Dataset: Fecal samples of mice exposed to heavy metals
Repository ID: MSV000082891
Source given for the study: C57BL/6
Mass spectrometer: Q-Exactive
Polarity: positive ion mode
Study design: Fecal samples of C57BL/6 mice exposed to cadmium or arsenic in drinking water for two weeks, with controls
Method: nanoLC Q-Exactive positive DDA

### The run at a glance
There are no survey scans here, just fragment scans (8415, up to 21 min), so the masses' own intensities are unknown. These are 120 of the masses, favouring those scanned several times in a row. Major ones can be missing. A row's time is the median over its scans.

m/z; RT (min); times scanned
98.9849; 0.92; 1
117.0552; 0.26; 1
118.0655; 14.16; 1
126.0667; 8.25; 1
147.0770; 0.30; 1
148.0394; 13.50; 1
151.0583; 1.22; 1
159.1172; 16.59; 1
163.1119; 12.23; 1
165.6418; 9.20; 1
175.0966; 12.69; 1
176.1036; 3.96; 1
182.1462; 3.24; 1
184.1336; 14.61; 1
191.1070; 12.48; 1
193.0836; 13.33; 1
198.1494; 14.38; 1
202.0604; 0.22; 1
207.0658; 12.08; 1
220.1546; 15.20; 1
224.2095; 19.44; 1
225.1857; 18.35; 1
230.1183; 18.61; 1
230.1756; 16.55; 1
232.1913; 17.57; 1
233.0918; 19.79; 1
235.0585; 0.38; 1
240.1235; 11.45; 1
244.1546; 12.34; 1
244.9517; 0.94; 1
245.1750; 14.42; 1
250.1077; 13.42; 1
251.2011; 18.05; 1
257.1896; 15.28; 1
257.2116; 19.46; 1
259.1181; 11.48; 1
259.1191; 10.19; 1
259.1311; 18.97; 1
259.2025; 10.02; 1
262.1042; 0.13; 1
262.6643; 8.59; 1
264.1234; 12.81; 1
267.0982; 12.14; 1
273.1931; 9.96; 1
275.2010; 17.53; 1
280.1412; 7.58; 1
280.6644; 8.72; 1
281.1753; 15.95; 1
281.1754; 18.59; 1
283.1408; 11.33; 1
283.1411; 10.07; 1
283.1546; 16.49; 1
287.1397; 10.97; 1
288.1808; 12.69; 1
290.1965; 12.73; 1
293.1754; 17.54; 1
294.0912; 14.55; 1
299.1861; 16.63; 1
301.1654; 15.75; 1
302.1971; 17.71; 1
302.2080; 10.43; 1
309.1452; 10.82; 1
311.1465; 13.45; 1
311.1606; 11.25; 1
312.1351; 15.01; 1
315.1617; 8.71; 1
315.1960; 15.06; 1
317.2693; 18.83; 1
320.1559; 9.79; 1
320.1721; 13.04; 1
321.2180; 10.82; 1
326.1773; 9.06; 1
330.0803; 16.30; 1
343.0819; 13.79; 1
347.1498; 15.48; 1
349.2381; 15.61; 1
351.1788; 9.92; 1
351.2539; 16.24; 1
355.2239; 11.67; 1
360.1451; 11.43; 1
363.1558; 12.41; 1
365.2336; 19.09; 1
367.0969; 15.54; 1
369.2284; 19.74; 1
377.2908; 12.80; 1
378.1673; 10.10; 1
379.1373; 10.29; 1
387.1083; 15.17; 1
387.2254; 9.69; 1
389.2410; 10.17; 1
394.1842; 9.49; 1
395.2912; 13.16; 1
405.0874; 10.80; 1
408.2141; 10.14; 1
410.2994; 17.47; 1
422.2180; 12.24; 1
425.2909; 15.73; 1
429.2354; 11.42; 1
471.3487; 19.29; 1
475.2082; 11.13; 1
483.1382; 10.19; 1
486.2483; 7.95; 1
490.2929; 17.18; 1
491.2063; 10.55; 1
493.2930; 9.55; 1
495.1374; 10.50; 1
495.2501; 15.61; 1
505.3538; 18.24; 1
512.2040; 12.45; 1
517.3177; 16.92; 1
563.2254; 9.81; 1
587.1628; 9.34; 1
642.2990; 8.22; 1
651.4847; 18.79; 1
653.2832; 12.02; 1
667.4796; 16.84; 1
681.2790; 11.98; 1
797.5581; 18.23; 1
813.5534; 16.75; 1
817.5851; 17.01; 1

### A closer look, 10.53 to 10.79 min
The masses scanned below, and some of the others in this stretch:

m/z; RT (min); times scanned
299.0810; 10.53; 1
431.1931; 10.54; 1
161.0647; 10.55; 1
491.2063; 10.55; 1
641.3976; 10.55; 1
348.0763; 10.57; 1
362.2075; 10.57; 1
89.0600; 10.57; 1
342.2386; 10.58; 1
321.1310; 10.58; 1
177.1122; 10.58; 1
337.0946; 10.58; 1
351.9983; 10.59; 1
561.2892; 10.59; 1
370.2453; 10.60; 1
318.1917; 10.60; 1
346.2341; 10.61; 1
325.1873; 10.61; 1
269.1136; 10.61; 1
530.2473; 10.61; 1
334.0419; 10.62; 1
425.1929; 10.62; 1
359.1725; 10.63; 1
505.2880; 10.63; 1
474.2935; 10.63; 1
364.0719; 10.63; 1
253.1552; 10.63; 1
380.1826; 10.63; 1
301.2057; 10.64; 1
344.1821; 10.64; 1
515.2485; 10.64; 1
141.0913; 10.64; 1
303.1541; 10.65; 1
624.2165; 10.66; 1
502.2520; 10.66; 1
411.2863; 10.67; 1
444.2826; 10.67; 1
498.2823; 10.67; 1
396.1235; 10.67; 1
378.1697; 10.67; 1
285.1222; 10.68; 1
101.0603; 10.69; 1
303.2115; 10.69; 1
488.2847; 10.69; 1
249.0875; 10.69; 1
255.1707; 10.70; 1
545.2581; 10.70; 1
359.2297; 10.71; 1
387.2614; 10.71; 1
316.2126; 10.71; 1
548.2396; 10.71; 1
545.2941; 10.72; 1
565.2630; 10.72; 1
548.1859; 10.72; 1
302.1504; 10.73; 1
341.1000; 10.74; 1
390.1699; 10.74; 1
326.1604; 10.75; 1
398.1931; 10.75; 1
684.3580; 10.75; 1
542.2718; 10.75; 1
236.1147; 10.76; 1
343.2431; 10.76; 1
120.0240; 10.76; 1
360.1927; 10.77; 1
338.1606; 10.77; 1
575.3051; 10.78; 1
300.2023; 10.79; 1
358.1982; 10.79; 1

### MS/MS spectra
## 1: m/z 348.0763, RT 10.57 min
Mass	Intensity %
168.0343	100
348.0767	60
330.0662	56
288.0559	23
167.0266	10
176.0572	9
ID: Losses from the precursor: H2O to 330.0662, C2H4O2 to 288.0559. No confident formula. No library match.

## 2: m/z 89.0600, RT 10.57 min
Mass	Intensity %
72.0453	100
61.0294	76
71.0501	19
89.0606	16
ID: C4H9O2+; most likely C4H8O2 as [M+H]+. No structure assigned.

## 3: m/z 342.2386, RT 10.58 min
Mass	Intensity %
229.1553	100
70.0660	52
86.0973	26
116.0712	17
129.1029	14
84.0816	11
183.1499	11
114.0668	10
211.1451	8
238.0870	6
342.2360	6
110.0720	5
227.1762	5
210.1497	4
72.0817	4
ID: C17H32N3O4+; most likely C17H31N3O4 as [M+H]+. No structure assigned.
Ranked candidates for C17H31N3O4 [M+H]+:
diprotin A, CCC(C)C(N)C(=O)N1CCCC1C(=O)NC(C(=O)O)C(C)CC: 13%
Ile-Leu-Pro, CCC(C)C(N)C(=O)NC(CC(C)C)C(=O)N1CCCC1C(=O)O: 5%
Ile-Ile-Pro, CCC(C)C(N)C(=O)NC(C(=O)N1CCCC1C(=O)O)C(C)CC: 4%
none of these: 78%
Peaks:
70.0660 C4H8N+
72.0817 C4H10N+
84.0816 C5H10N+
86.0973 C5H12N+
110.0720 C5H8N3+
114.0668 C4H8N3O+
116.0712 C5H10NO2+
129.1029 C6H13N2O+
183.1499 C10H19N2O+
210.1497 C12H20NO2+
211.1451 C11H19N2O2+
227.1762 C12H23N2O2+
229.1553 C11H21N2O3+

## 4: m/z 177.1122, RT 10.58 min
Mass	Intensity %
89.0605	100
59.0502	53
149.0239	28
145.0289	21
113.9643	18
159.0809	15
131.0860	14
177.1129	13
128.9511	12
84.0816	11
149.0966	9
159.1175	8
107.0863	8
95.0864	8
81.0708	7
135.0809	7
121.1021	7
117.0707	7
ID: The ion at 89.0605 would be the monomer if this is a proton-bound dimer. Fragments with one fitting formula: 89.0605 C4H9O2+, 84.0816 C5H10N+. Often a marker: 89.0605 (polyethylene glycol unit); isomers are possible. No confident formula. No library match.

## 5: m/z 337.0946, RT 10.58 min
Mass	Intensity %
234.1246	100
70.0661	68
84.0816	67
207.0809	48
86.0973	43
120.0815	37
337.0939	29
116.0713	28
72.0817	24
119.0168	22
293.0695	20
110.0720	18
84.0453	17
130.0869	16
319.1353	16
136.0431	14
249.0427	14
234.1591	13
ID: Fragments with one fitting formula: 130.0869 C6H12NO2+, 120.0815 C8H10N+, 116.0713 C5H10NO2+, 110.0720 C5H8N3+, 86.0973 C5H12N+, 84.0816 C5H10N+, 84.0453 C4H6NO+, 72.0817 C4H10N+, 70.0661 C4H8N+. Often a marker: 120.0815 (phenylalanine immonium), 110.0720 (histidine immonium), 86.0973 (leucine or isoleucine immonium); isomers are possible. No confident formula. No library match.

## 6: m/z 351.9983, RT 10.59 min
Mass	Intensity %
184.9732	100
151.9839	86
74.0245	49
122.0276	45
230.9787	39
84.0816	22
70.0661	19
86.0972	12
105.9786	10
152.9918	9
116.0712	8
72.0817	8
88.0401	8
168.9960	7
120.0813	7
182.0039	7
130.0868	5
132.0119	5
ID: Formula candidates: C14H11ClN3O2S2+, score 0.56. The first would be C14H10ClN3O2S2 as [M+H]+. If C14H11ClN3O2S2+: fragment formulas: 184.9732 C7H5O2S2+, 151.9839 C3H6NO2S2+, 132.0119 C4H6NO2S+, 105.9786 C2H4NS2+, 88.0401 C3H6NO2+, 74.0245 C2H4NO2+. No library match.

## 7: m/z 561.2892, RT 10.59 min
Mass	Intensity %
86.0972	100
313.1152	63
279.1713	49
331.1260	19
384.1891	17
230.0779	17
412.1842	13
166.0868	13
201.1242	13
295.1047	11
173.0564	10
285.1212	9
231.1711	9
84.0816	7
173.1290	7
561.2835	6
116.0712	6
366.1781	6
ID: C23H41N6O10+; most likely C23H40N6O10 as [M+H]+. No structure assigned. Likely class: Polypeptides.
Peaks:
84.0816 C5H10N+
86.0972 C5H12N+
116.0712 C5H10NO2+
166.0868 C9H12NO2+
173.0564 C6H9N2O4+
173.1290 C8H17N2O2+
201.1242 C9H17N2O3+
230.0779 C8H12N3O5+
231.1711 C11H23N2O3+
279.1713 C15H23N2O3+
285.1212 C11H17N4O5+
331.1260 C12H19N4O7+
412.1842 C17H26N5O7+

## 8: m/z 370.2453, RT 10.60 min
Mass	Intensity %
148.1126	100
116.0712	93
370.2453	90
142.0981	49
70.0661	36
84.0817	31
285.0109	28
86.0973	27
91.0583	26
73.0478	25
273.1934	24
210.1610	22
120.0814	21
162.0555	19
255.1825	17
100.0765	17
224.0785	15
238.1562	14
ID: Fragments with one fitting formula: 148.1126 C10H14N+, 142.0981 C6H12N3O+, 120.0814 C8H10N+, 116.0712 C5H10NO2+, 100.0765 C5H10NO+, 86.0973 C5H12N+, 84.0817 C5H10N+, 70.0661 C4H8N+. Often a marker: 120.0814 (phenylalanine immonium), 86.0973 (leucine or isoleucine immonium), 84.0817 (lysine or pipecolate immonium); isomers are possible. Formula candidates: C17H32N5O4+, score 0.13. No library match.

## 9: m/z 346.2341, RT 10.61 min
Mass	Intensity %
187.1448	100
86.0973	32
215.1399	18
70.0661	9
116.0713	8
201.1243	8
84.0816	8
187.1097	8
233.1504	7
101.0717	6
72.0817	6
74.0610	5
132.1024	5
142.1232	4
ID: C16H32N3O5+; most likely C16H31N3O5 as [M+H]+. No structure assigned. This scan alone may not settle the call.
Peaks:
70.0661 C4H8N+
72.0817 C4H10N+
74.0610 C3H8NO+
84.0816 C5H10N+
86.0973 C5H12N+
101.0717 C4H9N2O+
116.0713 C5H10NO2+
132.1024 C6H14NO2+
142.1232 C8H16NO+
187.1097 C8H15N2O3+
187.1448 C9H19N2O2+
201.1243 C9H17N2O3+
215.1399 C10H19N2O3+
233.1504 C10H21N2O4+

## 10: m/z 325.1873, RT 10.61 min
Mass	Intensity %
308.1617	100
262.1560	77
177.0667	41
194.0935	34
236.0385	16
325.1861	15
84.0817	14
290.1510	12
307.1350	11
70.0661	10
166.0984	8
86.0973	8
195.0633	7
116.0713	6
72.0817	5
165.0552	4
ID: Formula only (level 4): C15H24N4O4, [M+H]+.
Peaks:
70.0661 C4H8N+
72.0817 C4H10N+
84.0817 C5H10N+
86.0973 C5H12N+
116.0713 C5H10NO2+
165.0552 C9H9O3+
166.0984 C8H12N3O+
177.0667 C9H9N2O2+
194.0935 C9H12N3O2+
262.1560 C14H20N3O2+ (CH5NO2 lost)
290.1510 C15H20N3O3+ (H2O + NH3 lost)
308.1617 C15H22N3O4+ (NH3 lost)
325.1861 C15H25N4O4+ (precursor)

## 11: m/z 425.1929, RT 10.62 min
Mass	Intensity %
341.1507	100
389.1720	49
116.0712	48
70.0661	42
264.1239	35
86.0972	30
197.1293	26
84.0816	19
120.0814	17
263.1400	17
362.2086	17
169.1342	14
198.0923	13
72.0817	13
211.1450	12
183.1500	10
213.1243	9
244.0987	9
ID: C20H29N2O8+; most likely C20H28N2O8 as [M+H]+. No structure assigned.
Ranked candidates for C20H28N2O8 [M+H]+:
O=C(CNC(Cc1ccccc1)C(=O)N1CCCC1C(=O)O)C(O)C(O)C(O)CO (in silico): 12%
O=C(O)C1CCCN1C(=O)C(Cc1ccccc1)NCC1(O)OC(CO)C(O)C1O (in silico): 4%
none of these: 84%
Peaks:
70.0661 C4H8N+
72.0817 C4H10N+
84.0816 C5H10N+
86.0972 C5H12N+
116.0712 C5H10NO2+
120.0814 C8H10N+
169.1342 C9H17N2O+
183.1500 C10H19N2O+
197.1293 C10H17N2O2+
198.0923 C13H12NO+
211.1450 C11H19N2O2+
213.1243 C10H17N2O3+
244.0987 C14H14NO3+
263.1400 C14H19N2O3+
264.1239 C14H18NO4+
341.1507 C19H21N2O4+
389.1720 C20H25N2O6+ (2 H2O lost)

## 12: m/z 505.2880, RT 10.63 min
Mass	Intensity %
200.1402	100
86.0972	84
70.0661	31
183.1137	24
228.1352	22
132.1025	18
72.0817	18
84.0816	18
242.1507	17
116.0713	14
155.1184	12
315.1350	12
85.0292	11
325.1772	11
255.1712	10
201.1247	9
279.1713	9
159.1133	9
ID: Fragments with one fitting formula: 132.1025 C6H14NO2+, 116.0713 C5H10NO2+, 86.0972 C5H12N+, 85.0292 C4H5O2+, 84.0816 C5H10N+, 72.0817 C4H10N+, 70.0661 C4H8N+. Often a marker: 86.0972 (leucine or isoleucine immonium), 84.0816 (lysine or pipecolate immonium), 70.0661 (proline immonium); isomers are possible. Formula candidates: C22H41N4O9+, score 0.17. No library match.

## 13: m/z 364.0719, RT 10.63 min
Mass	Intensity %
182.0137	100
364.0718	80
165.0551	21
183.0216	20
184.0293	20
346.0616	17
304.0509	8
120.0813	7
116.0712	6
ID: Losses from the precursor: H2O to 346.0616. Fragments with one fitting formula: 120.0813 C8H10N+, 116.0712 C5H10NO2+. No confident formula. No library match.

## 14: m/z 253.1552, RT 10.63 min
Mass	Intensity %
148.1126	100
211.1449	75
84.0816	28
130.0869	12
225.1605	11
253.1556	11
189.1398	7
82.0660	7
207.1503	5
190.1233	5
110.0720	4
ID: Composition C13H21N2O3+; not identified further.
Peaks:
82.0660 C5H8N+
84.0816 C5H10N+
130.0869 C6H12NO2+
148.1126 C10H14N+
189.1398 C12H17N2+ (CH2O2 + H2O lost)
190.1233 C12H16NO+ (CH5NO2 lost)
207.1503 C12H19N2O+ (CH2O2 lost)
211.1449 C11H19N2O2+ (C2H2O lost)
225.1605 C12H21N2O2+ (CO lost)
253.1556 C13H21N2O3+ (precursor)

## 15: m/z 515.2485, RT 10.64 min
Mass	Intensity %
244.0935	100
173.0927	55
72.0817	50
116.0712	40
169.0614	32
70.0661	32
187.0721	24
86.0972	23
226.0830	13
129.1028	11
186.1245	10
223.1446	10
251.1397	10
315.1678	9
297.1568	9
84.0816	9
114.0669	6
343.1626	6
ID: C21H35N6O9+; most likely C21H34N6O9 as [M+H]+. No structure assigned. Likely class: Polypeptides.
Peaks:
70.0661 C4H8N+
72.0817 C4H10N+
84.0816 C5H10N+
86.0972 C5H12N+
114.0669 C4H8N3O+
116.0712 C5H10NO2+
129.1028 C6H13N2O+
169.0614 C7H9N2O3+
173.0927 C7H13N2O3+
186.1245 C8H16N3O2+
187.0721 C7H11N2O4+
223.1446 C12H19N2O2+
226.0830 C9H12N3O4+
244.0935 C9H14N3O5+
251.1397 C13H19N2O3+
343.1626 C14H23N4O6+

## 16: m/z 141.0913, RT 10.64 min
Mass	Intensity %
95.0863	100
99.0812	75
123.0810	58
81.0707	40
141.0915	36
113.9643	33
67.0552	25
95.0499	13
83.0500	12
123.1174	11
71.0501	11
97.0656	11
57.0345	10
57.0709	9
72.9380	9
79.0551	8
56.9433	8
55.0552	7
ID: C8H13O2+; most likely C8H12O2 as [M+H]+. No structure assigned.
Peaks:
55.0552 C4H7+ (C4H6O2 lost)
57.0345 C3H5O+ (C5H8O lost)
57.0709 C4H9+ (C4H4O2 lost)
67.0552 C5H7+ (C3H6O2 lost)
71.0501 C4H7O+ (C4H6O lost)
79.0551 C6H7+ (C2H6O2 lost)
81.0707 C6H9+ (C2H4O2 lost)
83.0500 C5H7O+ (C3H6O lost)
95.0499 C6H7O+ (C2H6O lost)
95.0863 C7H11+ (CH2O2 lost)
97.0656 C6H9O+ (C2H4O lost)
99.0812 C6H11O+ (C2H2O lost)
123.0810 C8H11O+ (H2O lost)
141.0915 C8H13O2+ (precursor)

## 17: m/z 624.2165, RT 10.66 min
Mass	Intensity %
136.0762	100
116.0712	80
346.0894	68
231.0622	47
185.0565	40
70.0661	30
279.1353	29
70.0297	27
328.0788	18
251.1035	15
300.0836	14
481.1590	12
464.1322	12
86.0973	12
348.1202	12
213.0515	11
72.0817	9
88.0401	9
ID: C26H34N5O13+; most likely C26H33N5O13 as [M+H]+. No structure assigned.
Peaks:
70.0297 C3H4NO+
70.0661 C4H8N+
72.0817 C4H10N+
86.0973 C5H12N+
88.0401 C3H6NO2+
116.0712 C5H10NO2+
136.0762 C8H10NO+
185.0565 C7H9N2O4+
213.0515 C8H9N2O5+
231.0622 C8H11N2O6+
251.1035 C12H15N2O4+
279.1353 C14H19N2O4+
346.0894 C12H16N3O9+
348.1202 C16H18N3O6+
464.1322 C20H22N3O10+
481.1590 C20H25N4O10+

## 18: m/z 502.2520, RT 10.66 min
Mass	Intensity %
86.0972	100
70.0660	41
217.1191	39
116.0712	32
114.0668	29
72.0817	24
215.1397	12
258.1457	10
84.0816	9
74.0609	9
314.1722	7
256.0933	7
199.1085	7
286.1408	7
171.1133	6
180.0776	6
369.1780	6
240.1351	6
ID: C21H36N5O9+; most likely C21H35N5O9 as [M+H]+. No structure assigned.
Peaks:
70.0660 C4H8N+
72.0817 C4H10N+
74.0609 C3H8NO+
84.0816 C5H10N+
86.0972 C5H12N+
114.0668 C4H8N3O+
116.0712 C5H10NO2+
171.1133 C8H15N2O2+
180.0776 C8H10N3O2+
199.1085 C9H15N2O3+
215.1397 C10H19N2O3+
217.1191 C9H17N2O4+
240.1351 C11H18N3O3+
256.0933 C10H14N3O5+
258.1457 C11H20N3O4+
286.1408 C12H20N3O5+
314.1722 C14H24N3O5+
369.1780 C16H25N4O6+

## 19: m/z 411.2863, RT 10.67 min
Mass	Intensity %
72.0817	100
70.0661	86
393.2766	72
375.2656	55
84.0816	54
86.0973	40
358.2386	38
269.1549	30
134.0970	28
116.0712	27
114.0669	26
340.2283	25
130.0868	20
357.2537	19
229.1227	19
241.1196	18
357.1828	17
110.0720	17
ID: Composition C22H39N2O5+; not identified further.
Peaks:
70.0661 C4H8N+
72.0817 C4H10N+
84.0816 C5H10N+
86.0973 C5H12N+
116.0712 C5H10NO2+
130.0868 C6H12NO2+
134.0970 C9H12N+
241.1196 C11H17N2O4+
340.2283 C22H30NO2+
358.2386 C22H32NO3+ (2 H2O + NH3 lost)
375.2656 C22H35N2O3+ (2 H2O lost)
393.2766 C22H37N2O4+ (H2O lost)

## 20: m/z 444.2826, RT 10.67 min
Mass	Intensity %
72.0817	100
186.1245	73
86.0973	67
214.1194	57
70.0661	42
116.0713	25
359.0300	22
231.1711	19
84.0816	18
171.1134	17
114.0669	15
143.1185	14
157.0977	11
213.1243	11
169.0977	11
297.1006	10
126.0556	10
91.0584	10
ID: C20H38N5O6+; most likely C20H37N5O6 as [M+H]+. No structure assigned.
Peaks:
70.0661 C4H8N+
72.0817 C4H10N+
84.0816 C5H10N+
86.0973 C5H12N+
114.0669 C4H8N3O+
116.0713 C5H10NO2+
126.0556 C6H8NO2+
143.1185 C7H15N2O+
157.0977 C7H13N2O2+
169.0977 C8H13N2O2+
171.1134 C8H15N2O2+
186.1245 C8H16N3O2+
213.1243 C10H17N2O3+
214.1194 C9H16N3O3+
231.1711 C11H23N2O3+

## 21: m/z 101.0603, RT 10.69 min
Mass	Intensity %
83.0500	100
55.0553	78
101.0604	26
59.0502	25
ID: Composition C5H9O2+; not identified further. May be an in-source fragment.
Peaks:
55.0553 C4H7+ (CH2O2 lost)
59.0502 C3H7O+ (C2H2O lost)
83.0500 C5H7O+ (H2O lost)
101.0604 C5H9O2+ (precursor)

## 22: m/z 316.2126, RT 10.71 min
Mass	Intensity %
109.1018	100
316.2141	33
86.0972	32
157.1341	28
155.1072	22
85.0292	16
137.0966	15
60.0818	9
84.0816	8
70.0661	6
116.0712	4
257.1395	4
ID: Tentatively the lipid CAR 9:1;O (C16H29NO5, [M+H]+).
Peaks:
60.0818 C3H10N+
70.0661 C4H8N+
84.0816 C5H10N+
85.0292 C4H5O2+
86.0972 C5H12N+
109.1018 C8H13+
116.0712 C5H10NO2+
137.0966 C9H13O+
155.1072 C9H15O2+
257.1395 C13H21O5+ (C3H9N lost)
316.2141 C16H30NO5+ (precursor)

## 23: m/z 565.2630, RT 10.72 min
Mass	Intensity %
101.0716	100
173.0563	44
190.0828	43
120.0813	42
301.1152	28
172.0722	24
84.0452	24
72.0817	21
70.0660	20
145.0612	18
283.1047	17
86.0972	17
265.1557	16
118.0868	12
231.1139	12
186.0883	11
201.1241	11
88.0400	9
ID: Composition C25H37N6O9+; not identified further.
Peaks:
70.0660 C4H8N+
72.0817 C4H10N+
84.0452 C4H6NO+
86.0972 C5H12N+
88.0400 C3H6NO2+
101.0716 C4H9N2O+
118.0868 C5H12NO2+
120.0813 C8H10N+
145.0612 C5H9N2O3+
172.0722 C6H10N3O3+
173.0563 C6H9N2O4+
186.0883 C7H12N3O3+
190.0828 C6H12N3O4+
201.1241 C9H17N2O3+
231.1139 C13H15N2O2+
265.1557 C14H21N2O3+
301.1152 C11H17N4O6+

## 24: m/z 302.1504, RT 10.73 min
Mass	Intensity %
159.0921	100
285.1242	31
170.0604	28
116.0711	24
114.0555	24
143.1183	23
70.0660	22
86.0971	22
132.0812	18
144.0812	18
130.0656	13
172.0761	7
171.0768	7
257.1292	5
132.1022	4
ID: Formula C16H19N3O3, ion [M+H]+. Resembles trp-pro (NC(Cc1c[nH]c2ccccc12)C(=O)N1CCCC1C(=O)O) but not peak for peak; possibly an isomer.
Peaks:
132.0812 C9H10N+
144.0812 C10H10N+
159.0921 C10H11N2+
170.0604 C11H8NO+
257.1292 C15H17N2O2+ (CH3NO lost)
285.1242 C16H17N2O3+ (NH3 lost)

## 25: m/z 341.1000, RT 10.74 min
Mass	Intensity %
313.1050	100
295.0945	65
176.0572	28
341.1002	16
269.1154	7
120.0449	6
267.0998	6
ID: Tentatively Nc1nc2ncc(CN(C=O)c3ccc(C(=O)O)cc3)nc2c(=O)[nH]1 (C15H12N6O4, [M+H]+).
Ranked candidates for C15H12N6O4 [M+H]+:
Nc1nc2ncc(CN(C=O)c3ccc(C(=O)O)cc3)nc2c(=O)[nH]1: 56%
Nc1nc2ncc(CNc3ccc(C(=O)C(=O)O)cc3)nc2c(=O)[nH]1: 5%
none of these: 39%
Peaks:
120.0449 C7H6NO+
176.0572 C7H6N5O+
267.0998 C13H11N6O+ (C2H2O3 lost)
269.1154 C13H13N6O+ (C2O3 lost)
295.0945 C14H11N6O2+ (CH2O2 lost)
313.1050 C14H13N6O3+ (CO lost)
341.1002 C15H13N6O4+ (precursor)

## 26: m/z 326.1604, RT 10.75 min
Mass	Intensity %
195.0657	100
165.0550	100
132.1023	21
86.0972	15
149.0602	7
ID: Ion formula probably C16H24NO6+.
Peaks:
86.0972 C5H12N+
132.1023 C6H14NO2+
149.0602 C9H9O2+
165.0550 C9H9O3+
195.0657 C10H11O4+

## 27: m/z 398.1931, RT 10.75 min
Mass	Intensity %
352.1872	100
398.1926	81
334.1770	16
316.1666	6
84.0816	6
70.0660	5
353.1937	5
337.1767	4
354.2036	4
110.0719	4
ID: Ion formula probably C18H28N3O7+.
Peaks:
70.0660 C4H8N+
84.0816 C5H10N+
110.0719 C5H8N3+
316.1666 C17H22N3O3+
334.1770 C17H24N3O4+ (CH2O2 + H2O lost)
337.1767 C17H25N2O5+ (CH3NO2 lost)
352.1872 C17H26N3O5+ (CH2O2 lost)
354.2036 C17H28N3O5+ (CO2 lost)
398.1926 C18H28N3O7+ (precursor)

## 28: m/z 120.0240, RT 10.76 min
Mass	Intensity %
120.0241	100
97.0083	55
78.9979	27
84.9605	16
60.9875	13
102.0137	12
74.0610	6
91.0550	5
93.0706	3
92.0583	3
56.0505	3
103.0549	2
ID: Losses from the precursor: H2O to 102.0137. No confident formula. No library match.

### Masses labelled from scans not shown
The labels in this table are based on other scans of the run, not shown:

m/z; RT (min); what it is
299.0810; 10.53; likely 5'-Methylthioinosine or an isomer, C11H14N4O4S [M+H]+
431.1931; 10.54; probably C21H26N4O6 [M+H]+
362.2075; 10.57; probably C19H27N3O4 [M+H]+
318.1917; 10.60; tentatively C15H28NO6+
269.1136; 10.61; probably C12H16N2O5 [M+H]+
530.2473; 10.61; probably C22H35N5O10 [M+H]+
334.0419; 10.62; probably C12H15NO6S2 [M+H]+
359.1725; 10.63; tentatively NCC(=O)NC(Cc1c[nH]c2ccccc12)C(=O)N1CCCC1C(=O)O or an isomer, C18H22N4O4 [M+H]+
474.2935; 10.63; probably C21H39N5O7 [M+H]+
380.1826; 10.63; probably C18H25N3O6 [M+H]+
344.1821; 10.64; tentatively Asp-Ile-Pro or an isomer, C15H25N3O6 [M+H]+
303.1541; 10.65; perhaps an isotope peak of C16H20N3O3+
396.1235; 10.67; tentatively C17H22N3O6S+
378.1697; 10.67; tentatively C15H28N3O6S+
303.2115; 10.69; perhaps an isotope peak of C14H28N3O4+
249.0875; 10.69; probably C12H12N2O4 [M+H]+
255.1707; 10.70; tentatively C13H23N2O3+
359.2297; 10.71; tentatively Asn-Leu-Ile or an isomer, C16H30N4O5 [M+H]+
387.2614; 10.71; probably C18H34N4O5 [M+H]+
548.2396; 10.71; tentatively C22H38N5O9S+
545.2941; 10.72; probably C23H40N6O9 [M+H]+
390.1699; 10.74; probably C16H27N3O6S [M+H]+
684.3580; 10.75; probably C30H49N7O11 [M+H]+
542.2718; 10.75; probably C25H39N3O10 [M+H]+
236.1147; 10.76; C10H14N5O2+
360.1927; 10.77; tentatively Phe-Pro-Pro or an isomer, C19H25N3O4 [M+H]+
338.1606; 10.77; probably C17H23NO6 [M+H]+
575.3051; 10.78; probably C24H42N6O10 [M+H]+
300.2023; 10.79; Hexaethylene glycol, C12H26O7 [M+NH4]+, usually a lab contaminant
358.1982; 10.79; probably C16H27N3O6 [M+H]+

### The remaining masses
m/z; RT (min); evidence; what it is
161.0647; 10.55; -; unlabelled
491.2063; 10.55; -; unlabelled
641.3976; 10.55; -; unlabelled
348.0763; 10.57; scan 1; unlabelled
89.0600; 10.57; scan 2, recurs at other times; probably C4H8O2 [M+H]+ (perhaps background, or a peak's tail)
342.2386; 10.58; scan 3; probably C17H31N3O4 [M+H]+
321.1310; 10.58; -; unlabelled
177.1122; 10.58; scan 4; unlabelled
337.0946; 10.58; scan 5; unlabelled
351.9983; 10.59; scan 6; unlabelled
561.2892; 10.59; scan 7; probably C23H40N6O10 [M+H]+
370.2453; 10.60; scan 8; unlabelled
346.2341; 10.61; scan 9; probably C16H31N3O5 [M+H]+
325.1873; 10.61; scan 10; probably C15H24N4O4 [M+H]+
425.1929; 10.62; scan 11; probably C20H28N2O8 [M+H]+
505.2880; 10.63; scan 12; unlabelled
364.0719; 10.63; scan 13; unlabelled
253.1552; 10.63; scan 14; C13H21N2O3+
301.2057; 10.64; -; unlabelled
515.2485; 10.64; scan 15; probably C21H34N6O9 [M+H]+
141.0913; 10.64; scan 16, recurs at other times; probably C8H12O2 [M+H]+ (perhaps background, or a peak's tail)
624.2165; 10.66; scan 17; probably C26H33N5O13 [M+H]+
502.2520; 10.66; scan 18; probably C21H35N5O9 [M+H]+
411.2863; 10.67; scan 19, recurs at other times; C22H39N2O5+ (perhaps background, or a peak's tail)
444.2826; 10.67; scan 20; probably C20H37N5O6 [M+H]+
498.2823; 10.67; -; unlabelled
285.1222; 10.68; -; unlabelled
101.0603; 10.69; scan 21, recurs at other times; C5H9O2+ (perhaps background, or a peak's tail)
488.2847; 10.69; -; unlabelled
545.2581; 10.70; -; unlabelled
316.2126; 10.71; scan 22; tentatively CAR 9:1;O, C16H29NO5 [M+H]+
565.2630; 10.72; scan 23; C25H37N6O9+
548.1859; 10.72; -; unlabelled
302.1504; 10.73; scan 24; tentatively trp-pro or an isomer, C16H19N3O3 [M+H]+
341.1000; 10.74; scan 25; tentatively Nc1nc2ncc(CN(C=O)c3ccc(C(=O)O)cc3)nc2c(=O)[nH]1, C15H12N6O4 [M+H]+
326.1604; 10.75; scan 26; tentatively C16H24NO6+
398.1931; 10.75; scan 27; tentatively C18H28N3O7+
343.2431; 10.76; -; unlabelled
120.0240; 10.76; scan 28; unlabelled